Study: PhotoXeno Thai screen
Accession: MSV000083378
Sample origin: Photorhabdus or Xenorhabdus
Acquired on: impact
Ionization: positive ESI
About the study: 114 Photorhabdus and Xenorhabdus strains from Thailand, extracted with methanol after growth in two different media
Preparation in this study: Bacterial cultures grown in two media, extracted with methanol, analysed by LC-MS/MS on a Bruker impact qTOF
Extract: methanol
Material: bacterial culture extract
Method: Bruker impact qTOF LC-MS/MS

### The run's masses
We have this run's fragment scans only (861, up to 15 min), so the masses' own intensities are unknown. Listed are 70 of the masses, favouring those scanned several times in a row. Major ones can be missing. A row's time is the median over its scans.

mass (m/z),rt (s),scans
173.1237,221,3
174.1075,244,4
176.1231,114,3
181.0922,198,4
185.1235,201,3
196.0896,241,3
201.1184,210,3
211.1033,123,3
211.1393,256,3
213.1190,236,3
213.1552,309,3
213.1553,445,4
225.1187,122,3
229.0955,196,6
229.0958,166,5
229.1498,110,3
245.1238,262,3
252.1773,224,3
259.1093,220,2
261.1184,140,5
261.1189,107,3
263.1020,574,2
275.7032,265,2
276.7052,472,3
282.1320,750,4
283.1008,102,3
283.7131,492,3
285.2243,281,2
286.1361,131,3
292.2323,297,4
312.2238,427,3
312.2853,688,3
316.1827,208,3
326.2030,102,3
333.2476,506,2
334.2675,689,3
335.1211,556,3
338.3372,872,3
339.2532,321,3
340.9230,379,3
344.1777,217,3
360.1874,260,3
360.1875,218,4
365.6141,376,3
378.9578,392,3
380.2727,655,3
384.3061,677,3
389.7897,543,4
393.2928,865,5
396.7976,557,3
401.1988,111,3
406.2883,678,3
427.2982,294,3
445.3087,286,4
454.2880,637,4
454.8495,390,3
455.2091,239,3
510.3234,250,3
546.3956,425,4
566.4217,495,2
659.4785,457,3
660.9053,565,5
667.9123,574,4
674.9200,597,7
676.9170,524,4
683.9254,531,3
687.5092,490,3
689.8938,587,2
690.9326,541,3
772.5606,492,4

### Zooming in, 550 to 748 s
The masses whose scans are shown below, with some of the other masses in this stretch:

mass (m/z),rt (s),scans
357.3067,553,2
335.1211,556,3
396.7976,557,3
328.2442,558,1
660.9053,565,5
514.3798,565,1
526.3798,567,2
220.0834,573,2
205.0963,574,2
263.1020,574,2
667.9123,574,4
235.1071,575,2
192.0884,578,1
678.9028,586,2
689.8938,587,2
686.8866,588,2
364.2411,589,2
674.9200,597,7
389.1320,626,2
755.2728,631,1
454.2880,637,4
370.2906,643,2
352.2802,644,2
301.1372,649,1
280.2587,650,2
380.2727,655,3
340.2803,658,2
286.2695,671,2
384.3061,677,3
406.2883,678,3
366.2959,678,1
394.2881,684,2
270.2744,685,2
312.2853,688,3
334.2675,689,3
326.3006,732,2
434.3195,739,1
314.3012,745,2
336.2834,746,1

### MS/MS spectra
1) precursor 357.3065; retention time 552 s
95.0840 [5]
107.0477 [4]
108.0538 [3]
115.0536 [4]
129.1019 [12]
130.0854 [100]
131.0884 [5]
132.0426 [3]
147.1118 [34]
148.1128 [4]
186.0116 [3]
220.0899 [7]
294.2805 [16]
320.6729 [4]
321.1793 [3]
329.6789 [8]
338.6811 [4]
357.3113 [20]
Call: Tentatively Lys-C14:0, CCCCCCCCCCCCCC(=O)NC(CCCCN)C(=O)O or a related isomer (C20H40N2O3, [M+H]+). (p = 0.52). Class: Carboxylic acids and derivatives.
Candidates for C20H40N2O3 [M+H]+, with the chance of each: Lys-C14:0, CCCCCCCCCCCCCC(=O)NC(CCCCN)C(=O)O 0.18 | not listed 0.82
Assigned peaks: 357.3113 C20H41N2O3+ (precursor) | 294.2805 C19H36NO+ (CH5NO2 lost) | 147.1118 C6H15N2O2+ | 130.0854 C6H12NO2+ | 107.0477 C7H7O+ | 95.0840 C7H11+

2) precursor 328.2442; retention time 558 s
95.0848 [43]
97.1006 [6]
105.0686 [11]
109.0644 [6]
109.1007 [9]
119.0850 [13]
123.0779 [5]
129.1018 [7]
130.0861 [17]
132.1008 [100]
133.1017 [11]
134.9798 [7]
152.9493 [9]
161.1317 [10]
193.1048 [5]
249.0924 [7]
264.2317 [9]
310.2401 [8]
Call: By mass alone: 97.1006 C7H13+. Ranked ion formulas (unconfirmed): C18H34NO4+ 0.42. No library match.

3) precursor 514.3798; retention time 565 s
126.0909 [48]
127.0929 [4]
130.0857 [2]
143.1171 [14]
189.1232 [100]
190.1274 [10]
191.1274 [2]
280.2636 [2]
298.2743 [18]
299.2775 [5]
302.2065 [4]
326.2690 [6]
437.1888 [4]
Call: Ranked ion formulas (unconfirmed): C27H52N3O6+ 0.13. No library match.

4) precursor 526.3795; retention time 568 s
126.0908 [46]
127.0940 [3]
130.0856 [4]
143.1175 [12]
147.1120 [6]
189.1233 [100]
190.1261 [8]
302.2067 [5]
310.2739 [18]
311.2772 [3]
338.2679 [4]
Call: Best ion formula, uncertain: C28H52N3O6+. (p = 0.51).
Assigned peaks: 338.2679 C20H36NO3+ | 310.2739 C19H36NO2+ | 302.2067 C14H28N3O4+ | 189.1233 C8H17N2O3+ | 147.1120 C6H15N2O2+ | 143.1175 C7H15N2O+ | 126.0908 C7H12NO+

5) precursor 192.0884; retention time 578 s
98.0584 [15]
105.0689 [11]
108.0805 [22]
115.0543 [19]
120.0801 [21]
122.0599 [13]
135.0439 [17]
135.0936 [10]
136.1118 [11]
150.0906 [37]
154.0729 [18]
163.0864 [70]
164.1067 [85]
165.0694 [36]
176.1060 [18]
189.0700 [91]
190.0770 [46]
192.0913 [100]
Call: Formula: undetermined. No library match.

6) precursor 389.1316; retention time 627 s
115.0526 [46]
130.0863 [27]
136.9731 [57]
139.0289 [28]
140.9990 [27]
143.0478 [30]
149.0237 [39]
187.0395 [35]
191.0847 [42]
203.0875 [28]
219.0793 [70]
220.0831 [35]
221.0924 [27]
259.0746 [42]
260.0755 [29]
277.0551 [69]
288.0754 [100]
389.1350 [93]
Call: Ranked ion formulas (unconfirmed): C20H25N2O2S2+ 0.09. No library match.

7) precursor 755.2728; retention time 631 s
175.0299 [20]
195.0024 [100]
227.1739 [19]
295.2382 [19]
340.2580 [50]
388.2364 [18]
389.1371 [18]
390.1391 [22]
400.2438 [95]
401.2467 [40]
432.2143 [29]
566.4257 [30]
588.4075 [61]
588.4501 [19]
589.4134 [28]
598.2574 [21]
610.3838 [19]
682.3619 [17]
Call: Formula: undetermined. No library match.

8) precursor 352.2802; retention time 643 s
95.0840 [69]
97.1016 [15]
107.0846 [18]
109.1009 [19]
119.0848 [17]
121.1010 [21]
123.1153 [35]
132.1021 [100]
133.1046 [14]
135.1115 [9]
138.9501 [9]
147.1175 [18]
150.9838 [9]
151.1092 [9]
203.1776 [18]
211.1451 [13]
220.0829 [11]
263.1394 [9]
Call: Best ion formula, uncertain: C21H38NO3+. (p = 0.83).
Assigned peaks: 203.1776 C15H23+ | 151.1092 C10H15O+ | 147.1175 C11H15+ | 132.1021 C6H14NO2+ | 123.1153 C9H15+ | 121.1010 C9H13+ | 119.0848 C9H11+ | 109.1009 C8H13+ | 107.0846 C8H11+ | 97.1016 C7H13+ | 95.0840 C7H11+

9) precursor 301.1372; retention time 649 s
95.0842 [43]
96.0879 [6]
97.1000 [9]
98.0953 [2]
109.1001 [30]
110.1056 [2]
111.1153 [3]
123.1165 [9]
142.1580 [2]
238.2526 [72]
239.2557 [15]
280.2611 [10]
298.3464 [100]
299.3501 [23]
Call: Best ion formula, uncertain: C16H22NaO4+. Much of the strong signal is not assigned to this ion.

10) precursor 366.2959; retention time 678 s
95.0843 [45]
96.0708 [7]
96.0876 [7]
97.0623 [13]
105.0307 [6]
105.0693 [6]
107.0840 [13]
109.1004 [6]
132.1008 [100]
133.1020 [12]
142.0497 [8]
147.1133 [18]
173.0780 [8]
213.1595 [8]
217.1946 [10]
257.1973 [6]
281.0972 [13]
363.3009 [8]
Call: Ion C22H40NO3+, likely [M+H]+ of C22H39NO3; structure open. (p = 0.72).
Assigned peaks: 217.1946 C16H25+ | 142.0497 C6H8NO3+ | 132.1008 C6H14NO2+ | 109.1004 C8H13+ | 107.0840 C8H11+ | 105.0693 C8H9+ | 97.0623 C6H9O+ | 95.0843 C7H11+

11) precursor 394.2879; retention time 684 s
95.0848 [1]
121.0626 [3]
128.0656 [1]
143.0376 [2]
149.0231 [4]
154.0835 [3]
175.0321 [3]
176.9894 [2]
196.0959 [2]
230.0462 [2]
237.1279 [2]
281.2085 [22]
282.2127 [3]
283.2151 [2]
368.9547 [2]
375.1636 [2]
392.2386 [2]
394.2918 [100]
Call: Ion C21H41NNaO4+, likely [M+Na]+ of C21H41NO4; structure open. This scan alone may not settle the call. (p = 0.81).
Candidates for C21H41NO4 [M+Na]+, with the chance of each: CCCCCCCCCCCCC(O)CC(=O)NC(CC(C)C)C(=O)O (in silico) 0.13 | not listed 0.87
Assigned peaks: 394.2918 C21H41NNaO4+ (precursor) | 128.0656 C4H11NNaO2+ | 95.0848 C7H11+

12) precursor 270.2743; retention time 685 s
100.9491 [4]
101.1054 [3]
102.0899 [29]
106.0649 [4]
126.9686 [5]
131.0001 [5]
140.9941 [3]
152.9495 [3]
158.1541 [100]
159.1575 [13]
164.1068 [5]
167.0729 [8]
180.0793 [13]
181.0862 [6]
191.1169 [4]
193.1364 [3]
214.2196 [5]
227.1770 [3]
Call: Ion C17H36NO+, likely [M+H]+ of C17H35NO; structure open. This scan alone may not settle the call. (p = 0.70).
Candidates for C17H35NO [M+H]+, with the chance of each: N-octylnonanamide, CCCCCCCCNC(=O)CCCCCCCC 0.10 | N-(2-ethylhexyl)-3,5,5-trimethylhexanamide, CCCCC(CC)CNC(=O)CC(C)CC(C)(C)C 0.07 | 7-methyl-N-octyloctanamide, CCCCCCCCNC(=O)CCCCCC(C)C 0.05 | not listed 0.78
Assigned peaks: 158.1541 C9H20NO+ | 102.0899 C5H12NO+

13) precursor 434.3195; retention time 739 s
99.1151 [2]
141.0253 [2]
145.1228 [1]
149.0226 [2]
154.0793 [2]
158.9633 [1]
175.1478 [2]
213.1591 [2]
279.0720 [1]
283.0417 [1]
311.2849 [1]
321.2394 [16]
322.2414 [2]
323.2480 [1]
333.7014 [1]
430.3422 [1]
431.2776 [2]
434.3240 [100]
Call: Ion C24H45NNaO4+, likely [M+Na]+ of C24H45NO4; structure open. (p = 0.88). Class: Carboxylic acids and derivatives. This ion alone may not settle the call.
Assigned peaks: 434.3240 C24H45NNaO4+ (precursor) | 175.1478 C13H19+ | 145.1228 C8H17O2+ | 99.1151 C7H15+

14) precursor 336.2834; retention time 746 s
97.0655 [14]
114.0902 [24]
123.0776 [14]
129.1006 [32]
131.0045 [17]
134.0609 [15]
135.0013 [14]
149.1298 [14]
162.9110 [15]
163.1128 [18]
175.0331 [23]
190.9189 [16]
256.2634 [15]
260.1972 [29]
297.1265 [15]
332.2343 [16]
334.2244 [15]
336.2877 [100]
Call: Ion formula C19H39NNaO2+; adduct and structure open. This ion alone may not settle the call. Much of the strong signal is not assigned to this ion.

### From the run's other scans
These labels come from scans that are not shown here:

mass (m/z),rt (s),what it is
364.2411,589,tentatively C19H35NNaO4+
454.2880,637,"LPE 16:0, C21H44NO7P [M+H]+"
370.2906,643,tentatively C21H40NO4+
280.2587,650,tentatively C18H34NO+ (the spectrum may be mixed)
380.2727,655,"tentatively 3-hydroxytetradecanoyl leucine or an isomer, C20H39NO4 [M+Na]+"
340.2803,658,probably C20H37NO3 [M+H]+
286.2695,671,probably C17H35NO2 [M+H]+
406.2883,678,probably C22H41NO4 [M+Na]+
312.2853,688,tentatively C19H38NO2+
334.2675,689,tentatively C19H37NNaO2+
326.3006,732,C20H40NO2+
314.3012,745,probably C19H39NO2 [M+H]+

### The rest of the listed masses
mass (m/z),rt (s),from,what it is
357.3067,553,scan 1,"tentatively Lys-C14:0 or an isomer, C20H40N2O3 [M+H]+"
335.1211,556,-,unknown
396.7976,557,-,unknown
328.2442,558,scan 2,unknown
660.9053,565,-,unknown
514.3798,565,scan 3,unknown
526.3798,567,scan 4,tentatively C28H52N3O6+
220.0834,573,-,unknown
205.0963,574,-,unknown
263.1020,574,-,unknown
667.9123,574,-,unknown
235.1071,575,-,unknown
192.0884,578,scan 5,unknown
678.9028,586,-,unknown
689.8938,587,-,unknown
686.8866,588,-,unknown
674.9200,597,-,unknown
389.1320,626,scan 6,unknown
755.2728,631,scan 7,unknown
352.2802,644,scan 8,tentatively C21H38NO3+
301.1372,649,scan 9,tentatively C16H22NaO4+ (the spectrum may be mixed)
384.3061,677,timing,probably [M+H]+ of the molecule that gives 406.2883 (C22H41NO4)
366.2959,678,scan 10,probably C22H39NO3 [M+H]+
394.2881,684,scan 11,probably C21H41NO4 [M+Na]+
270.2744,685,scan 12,probably C17H35NO [M+H]+
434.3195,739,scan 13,probably C24H45NO4 [M+Na]+
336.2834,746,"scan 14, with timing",probably [M+Na]+ of the molecule that gives 314.3012 (C19H39NO2)

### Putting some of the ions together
- At 678 s, 2 masses probably come from one molecule, C22H41NO4: 406.2883 [M+Na]+ and 384.3061 [M+H]+.
- At 745 s, 2 masses probably come from one molecule, C19H39NO2: 314.3012 [M+H]+ and 336.2834 [M+Na]+.